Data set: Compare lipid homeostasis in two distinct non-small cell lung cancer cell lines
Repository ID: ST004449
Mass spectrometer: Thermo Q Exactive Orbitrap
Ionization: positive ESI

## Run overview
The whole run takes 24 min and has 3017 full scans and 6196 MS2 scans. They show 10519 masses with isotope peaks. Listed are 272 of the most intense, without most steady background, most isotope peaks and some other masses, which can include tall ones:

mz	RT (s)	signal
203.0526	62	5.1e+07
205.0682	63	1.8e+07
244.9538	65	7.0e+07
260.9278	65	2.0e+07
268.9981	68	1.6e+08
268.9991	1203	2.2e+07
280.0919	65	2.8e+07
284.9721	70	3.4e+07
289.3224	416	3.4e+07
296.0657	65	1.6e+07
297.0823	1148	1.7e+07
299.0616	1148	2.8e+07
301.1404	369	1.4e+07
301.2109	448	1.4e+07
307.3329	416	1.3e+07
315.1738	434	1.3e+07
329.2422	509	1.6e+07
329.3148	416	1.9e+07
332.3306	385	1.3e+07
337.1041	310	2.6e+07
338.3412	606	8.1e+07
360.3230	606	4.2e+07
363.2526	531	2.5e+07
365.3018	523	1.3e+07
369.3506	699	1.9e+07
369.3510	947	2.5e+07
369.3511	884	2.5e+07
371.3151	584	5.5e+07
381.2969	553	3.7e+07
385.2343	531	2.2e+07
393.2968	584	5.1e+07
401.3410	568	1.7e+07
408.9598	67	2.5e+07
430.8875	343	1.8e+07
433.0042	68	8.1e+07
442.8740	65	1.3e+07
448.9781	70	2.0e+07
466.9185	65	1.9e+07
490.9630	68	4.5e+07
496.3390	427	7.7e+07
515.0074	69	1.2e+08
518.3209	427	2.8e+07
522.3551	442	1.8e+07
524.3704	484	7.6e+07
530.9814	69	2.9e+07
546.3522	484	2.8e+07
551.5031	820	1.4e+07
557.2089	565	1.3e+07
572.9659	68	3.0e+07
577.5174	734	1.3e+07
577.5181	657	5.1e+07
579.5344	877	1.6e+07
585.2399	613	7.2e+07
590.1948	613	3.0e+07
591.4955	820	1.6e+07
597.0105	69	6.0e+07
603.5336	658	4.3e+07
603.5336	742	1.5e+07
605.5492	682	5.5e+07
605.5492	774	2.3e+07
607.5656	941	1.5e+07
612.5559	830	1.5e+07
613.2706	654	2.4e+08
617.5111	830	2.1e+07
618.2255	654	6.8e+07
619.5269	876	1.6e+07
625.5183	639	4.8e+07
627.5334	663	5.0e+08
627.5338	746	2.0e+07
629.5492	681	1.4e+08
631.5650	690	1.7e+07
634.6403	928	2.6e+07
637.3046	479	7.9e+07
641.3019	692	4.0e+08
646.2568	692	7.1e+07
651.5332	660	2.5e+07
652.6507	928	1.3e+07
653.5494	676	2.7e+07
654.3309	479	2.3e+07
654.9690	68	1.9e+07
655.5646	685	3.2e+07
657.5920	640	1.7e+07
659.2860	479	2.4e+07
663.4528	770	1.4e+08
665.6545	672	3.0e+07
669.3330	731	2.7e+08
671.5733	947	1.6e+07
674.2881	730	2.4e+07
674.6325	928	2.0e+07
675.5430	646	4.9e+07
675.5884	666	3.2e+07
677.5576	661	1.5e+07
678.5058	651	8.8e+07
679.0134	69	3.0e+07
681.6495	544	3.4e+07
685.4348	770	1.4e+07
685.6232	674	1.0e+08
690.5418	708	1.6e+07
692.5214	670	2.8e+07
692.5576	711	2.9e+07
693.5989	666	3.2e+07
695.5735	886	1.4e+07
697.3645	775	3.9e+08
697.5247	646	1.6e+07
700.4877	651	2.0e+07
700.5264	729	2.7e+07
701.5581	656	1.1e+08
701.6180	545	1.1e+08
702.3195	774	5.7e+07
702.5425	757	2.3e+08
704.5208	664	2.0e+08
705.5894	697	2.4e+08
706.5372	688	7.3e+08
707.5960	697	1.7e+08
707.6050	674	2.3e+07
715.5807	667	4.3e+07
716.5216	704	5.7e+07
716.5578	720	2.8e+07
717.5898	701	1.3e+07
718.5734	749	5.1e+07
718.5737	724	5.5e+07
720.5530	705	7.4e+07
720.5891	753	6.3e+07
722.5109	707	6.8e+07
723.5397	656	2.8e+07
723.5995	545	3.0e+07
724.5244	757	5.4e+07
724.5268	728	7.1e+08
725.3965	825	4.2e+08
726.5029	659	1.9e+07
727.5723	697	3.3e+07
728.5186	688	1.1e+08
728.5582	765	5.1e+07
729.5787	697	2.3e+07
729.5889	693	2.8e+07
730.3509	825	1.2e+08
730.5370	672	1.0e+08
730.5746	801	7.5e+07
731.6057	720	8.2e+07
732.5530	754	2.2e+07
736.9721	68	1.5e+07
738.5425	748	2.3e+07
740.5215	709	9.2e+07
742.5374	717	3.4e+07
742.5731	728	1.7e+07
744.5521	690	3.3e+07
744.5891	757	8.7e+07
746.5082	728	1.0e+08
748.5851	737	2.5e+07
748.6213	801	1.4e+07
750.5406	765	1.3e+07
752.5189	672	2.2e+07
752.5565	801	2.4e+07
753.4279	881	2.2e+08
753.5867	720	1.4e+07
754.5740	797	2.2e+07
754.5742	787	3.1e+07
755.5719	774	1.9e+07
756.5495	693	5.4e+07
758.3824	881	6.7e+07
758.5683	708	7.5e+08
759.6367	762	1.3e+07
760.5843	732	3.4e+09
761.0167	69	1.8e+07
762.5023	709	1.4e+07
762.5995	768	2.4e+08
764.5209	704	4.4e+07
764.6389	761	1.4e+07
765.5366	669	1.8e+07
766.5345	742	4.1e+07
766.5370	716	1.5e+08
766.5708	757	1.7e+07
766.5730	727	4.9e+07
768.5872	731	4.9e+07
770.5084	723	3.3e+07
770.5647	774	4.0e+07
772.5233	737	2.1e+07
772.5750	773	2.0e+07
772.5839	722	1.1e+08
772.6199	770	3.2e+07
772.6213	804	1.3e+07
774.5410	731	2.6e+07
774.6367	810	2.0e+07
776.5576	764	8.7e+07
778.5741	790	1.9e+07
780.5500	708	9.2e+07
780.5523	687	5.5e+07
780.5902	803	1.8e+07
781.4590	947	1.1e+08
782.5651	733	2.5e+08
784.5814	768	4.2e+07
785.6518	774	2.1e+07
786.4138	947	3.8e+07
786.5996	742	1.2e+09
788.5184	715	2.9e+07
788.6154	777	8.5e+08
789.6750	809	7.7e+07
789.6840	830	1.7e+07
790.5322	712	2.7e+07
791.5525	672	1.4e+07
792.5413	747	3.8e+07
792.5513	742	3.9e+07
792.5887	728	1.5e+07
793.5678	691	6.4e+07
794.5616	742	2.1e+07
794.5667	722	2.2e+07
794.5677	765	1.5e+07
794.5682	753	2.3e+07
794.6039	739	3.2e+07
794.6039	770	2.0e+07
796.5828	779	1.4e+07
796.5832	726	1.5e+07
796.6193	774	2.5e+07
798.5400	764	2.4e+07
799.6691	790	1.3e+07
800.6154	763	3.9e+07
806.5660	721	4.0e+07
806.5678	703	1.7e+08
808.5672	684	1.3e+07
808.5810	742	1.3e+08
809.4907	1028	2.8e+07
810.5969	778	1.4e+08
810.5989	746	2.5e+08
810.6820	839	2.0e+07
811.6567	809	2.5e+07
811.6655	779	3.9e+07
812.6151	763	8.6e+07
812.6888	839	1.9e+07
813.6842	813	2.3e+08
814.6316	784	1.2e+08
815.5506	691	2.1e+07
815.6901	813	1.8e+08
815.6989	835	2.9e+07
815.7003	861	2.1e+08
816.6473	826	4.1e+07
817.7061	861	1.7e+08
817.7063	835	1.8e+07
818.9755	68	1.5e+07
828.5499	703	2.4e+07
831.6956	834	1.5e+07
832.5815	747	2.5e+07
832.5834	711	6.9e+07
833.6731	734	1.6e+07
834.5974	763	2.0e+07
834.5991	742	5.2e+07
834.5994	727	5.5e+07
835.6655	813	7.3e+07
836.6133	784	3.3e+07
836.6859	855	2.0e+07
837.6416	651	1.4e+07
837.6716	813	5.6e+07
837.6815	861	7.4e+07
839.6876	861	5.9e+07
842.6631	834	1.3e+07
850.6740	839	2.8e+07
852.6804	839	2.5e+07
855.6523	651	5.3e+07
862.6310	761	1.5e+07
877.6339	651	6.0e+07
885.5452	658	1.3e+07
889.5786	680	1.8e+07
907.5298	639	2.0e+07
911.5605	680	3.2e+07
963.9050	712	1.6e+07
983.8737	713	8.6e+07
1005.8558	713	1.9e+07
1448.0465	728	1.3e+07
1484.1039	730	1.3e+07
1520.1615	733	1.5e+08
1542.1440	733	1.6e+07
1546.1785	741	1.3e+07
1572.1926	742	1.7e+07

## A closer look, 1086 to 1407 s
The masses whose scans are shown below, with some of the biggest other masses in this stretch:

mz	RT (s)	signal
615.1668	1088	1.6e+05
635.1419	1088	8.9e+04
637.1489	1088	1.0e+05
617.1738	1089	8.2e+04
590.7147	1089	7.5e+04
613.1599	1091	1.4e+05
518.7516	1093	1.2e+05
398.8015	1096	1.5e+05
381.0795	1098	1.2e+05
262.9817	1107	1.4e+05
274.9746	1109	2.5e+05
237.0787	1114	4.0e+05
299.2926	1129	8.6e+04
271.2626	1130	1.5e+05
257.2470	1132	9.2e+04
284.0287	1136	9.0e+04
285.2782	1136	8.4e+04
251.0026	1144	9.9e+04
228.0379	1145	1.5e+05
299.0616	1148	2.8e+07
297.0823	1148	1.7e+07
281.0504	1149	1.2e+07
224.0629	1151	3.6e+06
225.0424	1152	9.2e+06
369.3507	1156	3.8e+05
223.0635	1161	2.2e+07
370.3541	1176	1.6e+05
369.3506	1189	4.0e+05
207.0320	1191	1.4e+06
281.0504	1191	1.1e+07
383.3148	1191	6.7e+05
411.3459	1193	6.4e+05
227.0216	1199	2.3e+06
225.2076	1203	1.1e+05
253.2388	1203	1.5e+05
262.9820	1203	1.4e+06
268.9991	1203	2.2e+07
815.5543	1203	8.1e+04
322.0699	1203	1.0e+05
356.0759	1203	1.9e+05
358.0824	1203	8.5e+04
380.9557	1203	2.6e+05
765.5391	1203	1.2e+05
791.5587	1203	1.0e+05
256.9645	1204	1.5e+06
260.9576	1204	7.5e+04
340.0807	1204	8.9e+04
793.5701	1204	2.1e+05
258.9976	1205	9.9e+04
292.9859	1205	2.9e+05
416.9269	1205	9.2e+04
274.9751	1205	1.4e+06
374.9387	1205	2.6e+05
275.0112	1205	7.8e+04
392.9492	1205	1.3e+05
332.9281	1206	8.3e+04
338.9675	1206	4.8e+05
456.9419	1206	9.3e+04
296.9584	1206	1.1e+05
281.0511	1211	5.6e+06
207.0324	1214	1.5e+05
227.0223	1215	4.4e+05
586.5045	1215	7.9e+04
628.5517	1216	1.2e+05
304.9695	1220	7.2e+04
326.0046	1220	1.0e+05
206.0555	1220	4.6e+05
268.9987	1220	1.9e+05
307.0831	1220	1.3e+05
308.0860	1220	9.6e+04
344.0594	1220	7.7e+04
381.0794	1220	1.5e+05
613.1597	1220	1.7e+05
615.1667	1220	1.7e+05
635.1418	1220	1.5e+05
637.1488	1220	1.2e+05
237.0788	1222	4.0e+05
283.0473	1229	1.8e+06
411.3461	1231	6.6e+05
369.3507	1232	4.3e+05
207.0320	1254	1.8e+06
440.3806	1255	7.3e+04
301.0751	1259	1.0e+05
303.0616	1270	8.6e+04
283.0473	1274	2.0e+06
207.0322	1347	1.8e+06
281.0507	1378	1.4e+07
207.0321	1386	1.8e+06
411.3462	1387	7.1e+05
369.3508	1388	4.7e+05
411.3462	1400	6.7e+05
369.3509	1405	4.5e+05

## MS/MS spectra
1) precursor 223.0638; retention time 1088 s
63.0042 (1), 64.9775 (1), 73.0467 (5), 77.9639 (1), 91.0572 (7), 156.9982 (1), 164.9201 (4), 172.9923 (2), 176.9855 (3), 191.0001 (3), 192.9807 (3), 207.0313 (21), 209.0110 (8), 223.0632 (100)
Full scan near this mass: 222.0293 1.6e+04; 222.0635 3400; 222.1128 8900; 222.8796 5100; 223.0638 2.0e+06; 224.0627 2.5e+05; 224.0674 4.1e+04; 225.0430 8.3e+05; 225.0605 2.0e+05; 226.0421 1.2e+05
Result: Reads as siloxane background ion. Confidence 0.95.

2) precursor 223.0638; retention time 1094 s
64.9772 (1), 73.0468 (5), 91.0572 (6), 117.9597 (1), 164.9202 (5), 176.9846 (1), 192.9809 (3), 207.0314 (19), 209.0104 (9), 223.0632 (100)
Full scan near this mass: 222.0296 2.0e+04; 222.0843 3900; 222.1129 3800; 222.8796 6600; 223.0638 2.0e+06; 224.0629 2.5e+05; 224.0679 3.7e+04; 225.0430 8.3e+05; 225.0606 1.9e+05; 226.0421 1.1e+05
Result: Reads as siloxane background ion. Confidence 0.95.

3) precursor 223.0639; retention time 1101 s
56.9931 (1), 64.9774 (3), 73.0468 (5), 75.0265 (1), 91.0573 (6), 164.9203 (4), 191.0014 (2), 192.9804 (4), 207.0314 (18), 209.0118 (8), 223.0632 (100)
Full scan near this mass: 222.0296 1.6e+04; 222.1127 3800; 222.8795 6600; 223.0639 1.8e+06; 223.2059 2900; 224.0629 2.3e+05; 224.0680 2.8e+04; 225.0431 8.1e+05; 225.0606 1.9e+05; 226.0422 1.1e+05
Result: Reads as siloxane background ion. Confidence 0.95.

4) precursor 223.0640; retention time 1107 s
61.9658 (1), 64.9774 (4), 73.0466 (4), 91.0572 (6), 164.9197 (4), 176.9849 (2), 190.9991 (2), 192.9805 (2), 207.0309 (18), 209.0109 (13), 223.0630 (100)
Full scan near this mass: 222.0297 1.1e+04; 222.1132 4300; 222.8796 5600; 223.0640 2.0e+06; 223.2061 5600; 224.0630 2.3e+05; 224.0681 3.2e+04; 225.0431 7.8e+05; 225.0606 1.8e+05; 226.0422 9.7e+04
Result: Reads as siloxane background ion. Confidence 0.95.

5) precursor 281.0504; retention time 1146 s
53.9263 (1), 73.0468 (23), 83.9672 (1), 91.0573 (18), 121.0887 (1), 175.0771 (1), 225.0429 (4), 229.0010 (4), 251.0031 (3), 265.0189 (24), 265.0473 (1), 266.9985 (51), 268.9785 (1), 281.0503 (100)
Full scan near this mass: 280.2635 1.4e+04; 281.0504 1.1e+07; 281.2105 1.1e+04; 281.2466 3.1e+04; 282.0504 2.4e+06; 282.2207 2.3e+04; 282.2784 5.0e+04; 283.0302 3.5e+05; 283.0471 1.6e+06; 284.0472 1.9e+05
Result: Reads as siloxane background ion. Confidence 0.95.

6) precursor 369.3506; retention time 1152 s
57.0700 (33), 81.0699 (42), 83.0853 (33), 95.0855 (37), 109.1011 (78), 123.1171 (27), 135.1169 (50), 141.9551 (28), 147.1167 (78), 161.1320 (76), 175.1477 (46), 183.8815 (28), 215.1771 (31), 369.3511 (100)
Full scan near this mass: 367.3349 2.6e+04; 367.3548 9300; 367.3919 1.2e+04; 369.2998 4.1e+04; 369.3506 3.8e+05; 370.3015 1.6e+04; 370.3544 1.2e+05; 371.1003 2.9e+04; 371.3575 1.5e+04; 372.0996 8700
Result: Assigned ions: 147.1167 C11H15+, 109.1011 C8H13+. Ion formula C27H45+; adduct and structure open. Confidence 1.00. Likely class: Steroids and steroid derivatives.

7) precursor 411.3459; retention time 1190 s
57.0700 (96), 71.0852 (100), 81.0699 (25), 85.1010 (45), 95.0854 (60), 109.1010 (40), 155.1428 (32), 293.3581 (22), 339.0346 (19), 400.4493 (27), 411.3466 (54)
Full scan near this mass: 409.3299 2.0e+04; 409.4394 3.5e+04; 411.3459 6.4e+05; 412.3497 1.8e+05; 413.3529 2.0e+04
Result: Fragment formulas: 95.0854 C7H11+, 71.0852 C5H11+, 57.0700 C4H9+. Tentative composition C25H47O4+.

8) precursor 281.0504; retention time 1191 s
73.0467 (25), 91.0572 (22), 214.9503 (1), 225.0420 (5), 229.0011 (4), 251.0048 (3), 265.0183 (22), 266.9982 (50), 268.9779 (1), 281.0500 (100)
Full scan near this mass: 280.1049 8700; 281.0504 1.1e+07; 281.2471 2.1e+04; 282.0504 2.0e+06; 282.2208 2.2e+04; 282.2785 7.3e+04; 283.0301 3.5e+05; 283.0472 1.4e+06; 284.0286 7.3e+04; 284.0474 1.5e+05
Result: Reads as siloxane background ion. Confidence 0.95.

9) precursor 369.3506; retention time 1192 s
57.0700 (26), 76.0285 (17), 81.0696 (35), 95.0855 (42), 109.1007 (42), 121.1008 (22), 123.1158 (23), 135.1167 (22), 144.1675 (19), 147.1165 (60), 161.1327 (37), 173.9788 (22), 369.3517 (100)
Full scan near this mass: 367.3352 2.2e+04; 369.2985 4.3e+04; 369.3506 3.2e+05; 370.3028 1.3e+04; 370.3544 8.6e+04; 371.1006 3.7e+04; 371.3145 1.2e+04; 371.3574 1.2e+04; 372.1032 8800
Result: Peaks explained: 147.1165 C11H15+, 109.1007 C8H13+, 95.0855 C7H11+. [M+H-2H2O]+ of C27H48O2; a weak lead is 5-beta-cholestan-3-beta,6-beta-diol, CC(C)CCCC(C)C1CCC2C3CC(O)C4CC(O)CCC4(C)C3CCC12C or something close to it. Confidence 0.66. Likely class: Steroids and steroid derivatives.

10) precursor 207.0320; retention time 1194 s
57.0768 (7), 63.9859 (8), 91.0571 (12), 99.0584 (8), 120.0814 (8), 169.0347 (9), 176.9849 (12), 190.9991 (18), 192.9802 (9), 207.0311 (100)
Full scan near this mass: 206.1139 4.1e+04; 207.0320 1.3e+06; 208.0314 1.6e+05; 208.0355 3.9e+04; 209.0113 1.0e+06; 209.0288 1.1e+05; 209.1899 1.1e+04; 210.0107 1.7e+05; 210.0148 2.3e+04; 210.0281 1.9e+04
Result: Reads as metal adduct ion. Confidence 0.51.

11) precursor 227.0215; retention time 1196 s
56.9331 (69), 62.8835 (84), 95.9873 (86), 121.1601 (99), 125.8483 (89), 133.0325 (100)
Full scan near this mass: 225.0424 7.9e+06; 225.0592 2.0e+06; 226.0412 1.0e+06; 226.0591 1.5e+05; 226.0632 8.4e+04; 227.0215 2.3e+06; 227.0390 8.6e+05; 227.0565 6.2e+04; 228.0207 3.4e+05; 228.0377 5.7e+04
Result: Reads as inorganic or metal-containing ion. Confidence 0.65.

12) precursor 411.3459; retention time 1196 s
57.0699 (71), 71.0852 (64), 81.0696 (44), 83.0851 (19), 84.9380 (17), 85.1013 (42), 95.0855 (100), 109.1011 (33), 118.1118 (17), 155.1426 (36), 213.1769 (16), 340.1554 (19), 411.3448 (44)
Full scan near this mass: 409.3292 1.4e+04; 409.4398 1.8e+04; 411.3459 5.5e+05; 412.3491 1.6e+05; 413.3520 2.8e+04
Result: Assigned product ions: 95.0855 C7H11+, 57.0699 C4H9+. Tentative composition C25H47O4+.

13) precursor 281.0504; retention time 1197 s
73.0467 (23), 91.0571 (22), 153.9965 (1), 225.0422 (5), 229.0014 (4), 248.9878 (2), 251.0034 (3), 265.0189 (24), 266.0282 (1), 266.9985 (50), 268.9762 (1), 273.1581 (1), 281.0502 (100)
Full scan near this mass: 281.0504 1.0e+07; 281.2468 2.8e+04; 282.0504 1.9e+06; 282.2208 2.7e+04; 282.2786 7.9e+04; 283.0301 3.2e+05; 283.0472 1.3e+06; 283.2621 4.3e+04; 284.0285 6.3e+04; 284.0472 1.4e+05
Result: Reads as siloxane background ion. Confidence 0.95.

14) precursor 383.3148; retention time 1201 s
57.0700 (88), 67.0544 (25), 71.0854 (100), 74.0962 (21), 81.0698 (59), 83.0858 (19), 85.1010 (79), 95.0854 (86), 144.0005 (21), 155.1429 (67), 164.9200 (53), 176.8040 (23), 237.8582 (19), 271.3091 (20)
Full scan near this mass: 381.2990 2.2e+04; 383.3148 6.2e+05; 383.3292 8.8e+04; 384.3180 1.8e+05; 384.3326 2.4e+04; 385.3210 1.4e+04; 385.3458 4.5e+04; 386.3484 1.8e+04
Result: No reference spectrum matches. No confident formula. Fragments with one fitting formula: 155.1429 C10H19O+, 95.0854 C7H11+, 85.1010 C6H13+, 71.0854 C5H11+, 57.0700 C4H9+.

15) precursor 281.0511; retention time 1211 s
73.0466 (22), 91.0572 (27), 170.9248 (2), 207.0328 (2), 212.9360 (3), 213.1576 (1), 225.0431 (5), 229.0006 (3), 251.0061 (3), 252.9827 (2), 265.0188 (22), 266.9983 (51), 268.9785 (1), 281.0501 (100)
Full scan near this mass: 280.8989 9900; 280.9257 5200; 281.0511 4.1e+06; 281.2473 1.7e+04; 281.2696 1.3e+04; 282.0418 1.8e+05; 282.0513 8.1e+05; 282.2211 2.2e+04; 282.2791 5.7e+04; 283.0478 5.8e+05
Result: Reads as siloxane background ion. Confidence 0.95.

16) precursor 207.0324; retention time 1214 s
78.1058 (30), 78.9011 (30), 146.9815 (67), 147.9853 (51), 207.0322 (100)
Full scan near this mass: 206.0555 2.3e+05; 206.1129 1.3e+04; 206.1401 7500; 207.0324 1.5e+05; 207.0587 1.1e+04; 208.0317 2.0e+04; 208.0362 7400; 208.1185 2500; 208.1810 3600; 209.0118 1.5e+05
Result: Reads as inorganic or metal-containing ion. Confidence 0.65.

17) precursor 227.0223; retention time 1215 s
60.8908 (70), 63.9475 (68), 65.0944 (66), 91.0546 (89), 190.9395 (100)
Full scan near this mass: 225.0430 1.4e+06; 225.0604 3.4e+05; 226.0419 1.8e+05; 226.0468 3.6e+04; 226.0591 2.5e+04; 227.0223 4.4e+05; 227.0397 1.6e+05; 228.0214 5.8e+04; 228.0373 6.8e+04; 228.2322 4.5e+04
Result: Reads as inorganic or metal-containing ion. Confidence 0.65.

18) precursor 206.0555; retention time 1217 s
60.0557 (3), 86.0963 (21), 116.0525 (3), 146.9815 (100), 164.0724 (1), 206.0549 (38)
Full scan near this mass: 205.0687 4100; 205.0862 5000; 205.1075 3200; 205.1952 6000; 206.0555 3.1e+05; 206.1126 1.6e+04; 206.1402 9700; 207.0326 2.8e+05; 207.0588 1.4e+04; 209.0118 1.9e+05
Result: Fragment formulas: 146.9815 C2H5NaO4P+, 86.0963 C5H12N+. Likely Phosphocholine, C[N+](C)(C)CCOP(=O)([O-])O (C5H14NO4P, [M+Na]+). Confidence 0.89. Likely class: Organic phosphoric acids and derivatives.
Possible structures for C5H14NO4P [M+Na]+ (probability): Phosphocholine, C[N+](C)(C)CCOP(=O)([O-])O 0.89; not listed 0.11

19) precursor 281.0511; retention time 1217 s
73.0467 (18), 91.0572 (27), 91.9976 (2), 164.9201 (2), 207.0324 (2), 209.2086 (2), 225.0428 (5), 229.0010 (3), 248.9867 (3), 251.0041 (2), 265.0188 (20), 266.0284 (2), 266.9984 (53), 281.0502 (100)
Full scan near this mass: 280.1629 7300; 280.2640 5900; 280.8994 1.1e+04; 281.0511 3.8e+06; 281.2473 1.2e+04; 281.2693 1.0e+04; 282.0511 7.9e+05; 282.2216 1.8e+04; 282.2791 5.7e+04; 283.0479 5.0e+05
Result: Reads as siloxane background ion. Confidence 0.95.

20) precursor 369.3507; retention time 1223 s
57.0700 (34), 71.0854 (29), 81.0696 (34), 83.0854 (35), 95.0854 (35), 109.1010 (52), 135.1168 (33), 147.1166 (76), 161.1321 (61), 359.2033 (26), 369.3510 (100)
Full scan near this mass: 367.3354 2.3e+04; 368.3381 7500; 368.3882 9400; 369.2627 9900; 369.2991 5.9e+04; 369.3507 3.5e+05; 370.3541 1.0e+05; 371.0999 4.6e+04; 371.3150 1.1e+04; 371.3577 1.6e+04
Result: Fragment formulas: 161.1321 C12H17+, 147.1166 C11H15+. [M+H-2H2O]+ of C27H48O2; a weak lead is 5-beta-cholestan-3-beta,6-beta-diol, CC(C)CCCC(C)C1CCC2C3CC(O)C4CC(O)CCC4(C)C3CCC12C or something close to it. Confidence 0.68. Likely class: Steroids and steroid derivatives.

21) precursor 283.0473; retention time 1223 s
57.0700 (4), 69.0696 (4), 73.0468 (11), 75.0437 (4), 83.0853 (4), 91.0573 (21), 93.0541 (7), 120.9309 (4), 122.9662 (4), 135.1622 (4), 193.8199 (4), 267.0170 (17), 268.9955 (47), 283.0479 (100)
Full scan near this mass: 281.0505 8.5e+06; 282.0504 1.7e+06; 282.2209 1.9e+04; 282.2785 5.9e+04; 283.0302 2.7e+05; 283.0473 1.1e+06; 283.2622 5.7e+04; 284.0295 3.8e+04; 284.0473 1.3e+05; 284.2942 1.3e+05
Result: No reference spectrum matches. No confident formula. Fragments with one fitting formula: 93.0541 C3H9O3+, 83.0853 C6H11+, 75.0437 C3H7O2+, 69.0696 C5H9+, 57.0700 C4H9+.

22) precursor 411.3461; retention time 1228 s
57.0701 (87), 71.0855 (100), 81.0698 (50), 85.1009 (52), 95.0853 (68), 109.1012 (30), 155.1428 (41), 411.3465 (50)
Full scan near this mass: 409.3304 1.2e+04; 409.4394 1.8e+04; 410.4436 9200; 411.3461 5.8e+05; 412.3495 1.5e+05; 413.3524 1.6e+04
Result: Assigned ions: 95.0853 C7H11+, 85.1009 C6H13+, 71.0855 C5H11+, 57.0701 C4H9+. Tentative composition C25H47O4+.

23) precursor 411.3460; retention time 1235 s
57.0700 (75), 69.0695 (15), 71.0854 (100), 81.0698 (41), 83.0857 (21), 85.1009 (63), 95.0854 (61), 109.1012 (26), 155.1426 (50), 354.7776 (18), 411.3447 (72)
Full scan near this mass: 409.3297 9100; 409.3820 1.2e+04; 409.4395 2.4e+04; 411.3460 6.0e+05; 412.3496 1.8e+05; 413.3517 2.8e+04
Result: Assigned product ions: 85.1009 C6H13+, 71.0854 C5H11+, 57.0700 C4H9+. Tentative composition C25H47O4+.

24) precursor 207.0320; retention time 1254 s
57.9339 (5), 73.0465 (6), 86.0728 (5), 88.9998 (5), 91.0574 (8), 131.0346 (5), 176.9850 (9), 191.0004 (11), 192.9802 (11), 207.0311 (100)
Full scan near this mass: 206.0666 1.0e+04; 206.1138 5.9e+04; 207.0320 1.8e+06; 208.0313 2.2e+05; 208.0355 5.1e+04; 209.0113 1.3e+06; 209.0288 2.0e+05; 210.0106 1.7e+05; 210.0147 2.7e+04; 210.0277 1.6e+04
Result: Reads as metal adduct ion. Confidence 0.51.

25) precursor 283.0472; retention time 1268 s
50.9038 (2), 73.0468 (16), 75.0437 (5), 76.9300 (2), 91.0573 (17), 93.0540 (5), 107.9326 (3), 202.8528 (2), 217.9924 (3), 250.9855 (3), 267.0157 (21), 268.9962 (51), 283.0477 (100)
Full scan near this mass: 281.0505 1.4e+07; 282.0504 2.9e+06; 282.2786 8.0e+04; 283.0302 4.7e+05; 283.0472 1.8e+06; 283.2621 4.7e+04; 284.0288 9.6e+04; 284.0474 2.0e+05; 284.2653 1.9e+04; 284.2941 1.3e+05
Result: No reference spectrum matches. No confident formula. Fragments with one fitting formula: 93.0540 C3H9O3+, 75.0437 C3H7O2+.

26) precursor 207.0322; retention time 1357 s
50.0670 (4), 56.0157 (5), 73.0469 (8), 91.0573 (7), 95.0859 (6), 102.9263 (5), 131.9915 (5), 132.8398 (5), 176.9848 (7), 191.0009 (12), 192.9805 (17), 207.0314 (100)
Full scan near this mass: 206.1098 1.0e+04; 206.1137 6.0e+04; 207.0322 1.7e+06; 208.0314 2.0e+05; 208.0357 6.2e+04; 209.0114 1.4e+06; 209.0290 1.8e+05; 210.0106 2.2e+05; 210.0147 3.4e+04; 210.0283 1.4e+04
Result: Reads as metal adduct ion. Confidence 0.51.

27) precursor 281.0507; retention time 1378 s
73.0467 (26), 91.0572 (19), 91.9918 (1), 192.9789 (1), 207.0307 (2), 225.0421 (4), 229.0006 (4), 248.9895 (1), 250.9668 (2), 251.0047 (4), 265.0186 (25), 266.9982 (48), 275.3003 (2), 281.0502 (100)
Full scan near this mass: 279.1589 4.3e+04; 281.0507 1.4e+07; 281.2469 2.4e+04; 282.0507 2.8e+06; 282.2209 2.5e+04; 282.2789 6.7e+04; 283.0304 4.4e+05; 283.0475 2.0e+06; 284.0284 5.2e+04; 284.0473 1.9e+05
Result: Reads as siloxane background ion. Confidence 0.95.

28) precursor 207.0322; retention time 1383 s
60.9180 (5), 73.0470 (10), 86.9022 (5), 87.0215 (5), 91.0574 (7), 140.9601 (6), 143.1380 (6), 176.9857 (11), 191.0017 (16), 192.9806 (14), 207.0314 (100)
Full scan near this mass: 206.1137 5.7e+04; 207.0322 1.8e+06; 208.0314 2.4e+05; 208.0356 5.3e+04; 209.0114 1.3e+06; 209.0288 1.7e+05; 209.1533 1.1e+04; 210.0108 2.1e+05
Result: Reads as metal adduct ion. Confidence 0.51.

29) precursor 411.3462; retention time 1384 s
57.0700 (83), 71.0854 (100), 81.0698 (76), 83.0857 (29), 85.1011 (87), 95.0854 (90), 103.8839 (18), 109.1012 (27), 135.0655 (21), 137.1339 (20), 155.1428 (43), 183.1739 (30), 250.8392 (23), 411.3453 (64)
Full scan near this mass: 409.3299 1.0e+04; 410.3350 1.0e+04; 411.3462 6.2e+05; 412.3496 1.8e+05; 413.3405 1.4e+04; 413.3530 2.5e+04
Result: Peaks explained: 155.1428 C10H19O+, 95.0854 C7H11+, 85.1011 C6H13+, 81.0698 C6H9+, 71.0854 C5H11+, 57.0700 C4H9+. Tentative composition C25H47O4+.

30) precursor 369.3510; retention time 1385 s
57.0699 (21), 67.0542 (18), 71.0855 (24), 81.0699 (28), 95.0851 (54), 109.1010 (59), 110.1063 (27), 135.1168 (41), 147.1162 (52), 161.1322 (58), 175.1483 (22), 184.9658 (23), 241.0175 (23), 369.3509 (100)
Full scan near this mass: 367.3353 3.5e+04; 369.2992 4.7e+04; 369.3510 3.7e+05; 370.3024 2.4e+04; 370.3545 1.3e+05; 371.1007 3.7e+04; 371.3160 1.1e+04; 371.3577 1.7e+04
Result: Peaks explained: 161.1322 C12H17+, 147.1162 C11H15+, 109.1010 C8H13+, 95.0851 C7H11+. [M+H-2H2O]+ of C27H48O2; a weak lead is 5-beta-cholestan-3-beta,6-beta-diol, CC(C)CCCC(C)C1CCC2C3CC(O)C4CC(O)CCC4(C)C3CCC12C or something close to it. Confidence 0.66. Likely class: Steroids and steroid derivatives.

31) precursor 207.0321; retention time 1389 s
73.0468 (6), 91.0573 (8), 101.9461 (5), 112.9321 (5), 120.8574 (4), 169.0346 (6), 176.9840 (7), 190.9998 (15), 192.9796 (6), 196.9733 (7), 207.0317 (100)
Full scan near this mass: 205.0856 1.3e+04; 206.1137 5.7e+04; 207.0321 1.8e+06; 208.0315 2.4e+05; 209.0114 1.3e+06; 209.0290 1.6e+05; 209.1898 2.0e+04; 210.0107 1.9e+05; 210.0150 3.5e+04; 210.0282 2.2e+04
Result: Reads as metal adduct ion. Confidence 0.51.

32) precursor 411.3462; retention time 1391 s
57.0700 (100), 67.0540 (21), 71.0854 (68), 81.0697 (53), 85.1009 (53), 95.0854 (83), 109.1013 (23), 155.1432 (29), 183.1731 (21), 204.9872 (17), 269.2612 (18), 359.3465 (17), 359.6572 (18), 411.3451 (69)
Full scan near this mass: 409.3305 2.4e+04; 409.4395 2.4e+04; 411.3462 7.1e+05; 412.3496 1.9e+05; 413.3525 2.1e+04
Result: Fragment formulas: 95.0854 C7H11+, 71.0854 C5H11+, 57.0700 C4H9+. Tentative composition C25H47O4+.

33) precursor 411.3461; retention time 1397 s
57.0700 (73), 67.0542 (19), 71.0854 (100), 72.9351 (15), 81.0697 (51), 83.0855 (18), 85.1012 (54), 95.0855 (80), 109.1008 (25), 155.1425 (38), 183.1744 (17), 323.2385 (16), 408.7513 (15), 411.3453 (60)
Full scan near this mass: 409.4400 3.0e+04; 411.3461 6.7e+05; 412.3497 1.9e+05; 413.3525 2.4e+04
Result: Fragments: 95.0855 C7H11+, 71.0854 C5H11+, 57.0700 C4H9+. Tentative composition C25H47O4+.

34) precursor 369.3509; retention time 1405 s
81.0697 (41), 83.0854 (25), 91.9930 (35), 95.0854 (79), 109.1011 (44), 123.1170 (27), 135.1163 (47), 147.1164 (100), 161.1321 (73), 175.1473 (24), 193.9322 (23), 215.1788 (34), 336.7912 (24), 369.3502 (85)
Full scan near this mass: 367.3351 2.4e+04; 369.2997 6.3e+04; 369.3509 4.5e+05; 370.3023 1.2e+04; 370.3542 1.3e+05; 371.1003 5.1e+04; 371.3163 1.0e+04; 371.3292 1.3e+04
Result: Peaks explained: 161.1321 C12H17+, 147.1164 C11H15+, 135.1163 C10H15+, 109.1011 C8H13+, 95.0854 C7H11+, 81.0697 C6H9+. [M+H-2H2O]+ of C27H48O2; a weak lead is 5-beta-cholestan-3-beta,6-beta-diol, CC(C)CCCC(C)C1CCC2C3CC(O)C4CC(O)CCC4(C)C3CCC12C or something close to it. Confidence 0.66. Likely class: Steroids and steroid derivatives.

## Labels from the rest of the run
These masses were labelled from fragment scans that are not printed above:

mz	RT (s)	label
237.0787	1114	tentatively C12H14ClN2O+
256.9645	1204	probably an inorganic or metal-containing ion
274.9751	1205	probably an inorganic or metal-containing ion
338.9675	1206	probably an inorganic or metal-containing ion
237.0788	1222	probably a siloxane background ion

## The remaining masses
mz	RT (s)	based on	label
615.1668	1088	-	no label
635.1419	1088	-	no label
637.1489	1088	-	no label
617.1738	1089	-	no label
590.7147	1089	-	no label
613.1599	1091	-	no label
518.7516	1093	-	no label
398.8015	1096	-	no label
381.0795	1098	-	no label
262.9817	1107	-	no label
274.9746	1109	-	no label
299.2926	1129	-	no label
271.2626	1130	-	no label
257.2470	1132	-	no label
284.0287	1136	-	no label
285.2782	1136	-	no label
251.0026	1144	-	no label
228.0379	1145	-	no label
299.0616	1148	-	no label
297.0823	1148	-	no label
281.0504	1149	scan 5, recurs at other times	probably a siloxane background ion (perhaps background, or a peak's tail)
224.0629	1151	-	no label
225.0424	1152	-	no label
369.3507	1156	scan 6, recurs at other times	C27H45+ (perhaps background, or a peak's tail)
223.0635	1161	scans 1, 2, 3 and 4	probably a siloxane background ion
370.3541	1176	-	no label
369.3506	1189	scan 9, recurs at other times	tentatively 5-beta-cholestan-3-beta,6-beta-diol or an isomer, C27H48O2 [M+H-2H2O]+ (perhaps background, or a peak's tail)
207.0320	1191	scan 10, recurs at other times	probably a metal adduct ion (perhaps background, or a peak's tail)
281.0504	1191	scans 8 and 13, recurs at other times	probably a siloxane background ion (perhaps background, or a peak's tail)
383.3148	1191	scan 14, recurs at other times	no label (perhaps background, or a peak's tail)
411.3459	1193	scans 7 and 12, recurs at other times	tentatively C25H47O4+ (perhaps background, or a peak's tail)
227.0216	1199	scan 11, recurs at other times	probably an inorganic or metal-containing ion (perhaps background, or a peak's tail)
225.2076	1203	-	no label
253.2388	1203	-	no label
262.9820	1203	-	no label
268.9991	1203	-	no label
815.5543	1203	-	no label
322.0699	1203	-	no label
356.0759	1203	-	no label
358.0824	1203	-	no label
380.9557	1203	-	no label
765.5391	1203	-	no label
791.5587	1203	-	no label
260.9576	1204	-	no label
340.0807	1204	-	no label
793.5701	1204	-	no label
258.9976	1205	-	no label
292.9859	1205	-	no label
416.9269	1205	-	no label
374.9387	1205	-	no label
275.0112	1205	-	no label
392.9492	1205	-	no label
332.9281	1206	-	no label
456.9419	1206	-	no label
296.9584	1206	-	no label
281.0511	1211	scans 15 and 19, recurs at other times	probably a siloxane background ion (perhaps background, or a peak's tail)
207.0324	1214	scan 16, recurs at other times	probably an inorganic or metal-containing ion (perhaps background, or a peak's tail)
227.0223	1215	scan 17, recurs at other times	probably an inorganic or metal-containing ion (perhaps background, or a peak's tail)
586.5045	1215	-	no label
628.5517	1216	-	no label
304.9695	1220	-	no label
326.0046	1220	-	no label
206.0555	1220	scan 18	likely Phosphocholine, C5H14NO4P [M+Na]+
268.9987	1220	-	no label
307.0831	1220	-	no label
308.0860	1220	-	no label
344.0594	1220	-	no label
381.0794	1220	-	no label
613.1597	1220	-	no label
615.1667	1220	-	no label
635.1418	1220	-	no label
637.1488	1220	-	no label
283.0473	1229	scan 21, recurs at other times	no label (perhaps background, or a peak's tail)
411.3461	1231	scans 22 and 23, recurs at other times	tentatively C25H47O4+ (perhaps background, or a peak's tail)
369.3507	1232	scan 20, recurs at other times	tentatively 5-beta-cholestan-3-beta,6-beta-diol or an isomer, C27H48O2 [M+H-2H2O]+ (perhaps background, or a peak's tail)
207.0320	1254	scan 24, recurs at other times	probably a metal adduct ion (perhaps background, or a peak's tail)
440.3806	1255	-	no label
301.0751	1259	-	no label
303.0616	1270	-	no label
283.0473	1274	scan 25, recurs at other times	no label (perhaps background, or a peak's tail)
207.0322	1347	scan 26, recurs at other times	probably a metal adduct ion (perhaps background, or a peak's tail)
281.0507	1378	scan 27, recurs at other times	probably a siloxane background ion (perhaps background, or a peak's tail)
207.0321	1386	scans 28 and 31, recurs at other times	probably a metal adduct ion (perhaps background, or a peak's tail)
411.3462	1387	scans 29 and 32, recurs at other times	tentatively C25H47O4+ (perhaps background, or a peak's tail)
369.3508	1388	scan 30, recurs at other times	tentatively 5-beta-cholestan-3-beta,6-beta-diol or an isomer, C27H48O2 [M+H-2H2O]+ (perhaps background, or a peak's tail)
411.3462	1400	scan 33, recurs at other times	tentatively C25H47O4+ (perhaps background, or a peak's tail)
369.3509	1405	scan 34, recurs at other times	tentatively 5-beta-cholestan-3-beta,6-beta-diol or an isomer, C27H48O2 [M+H-2H2O]+ (perhaps background, or a peak's tail)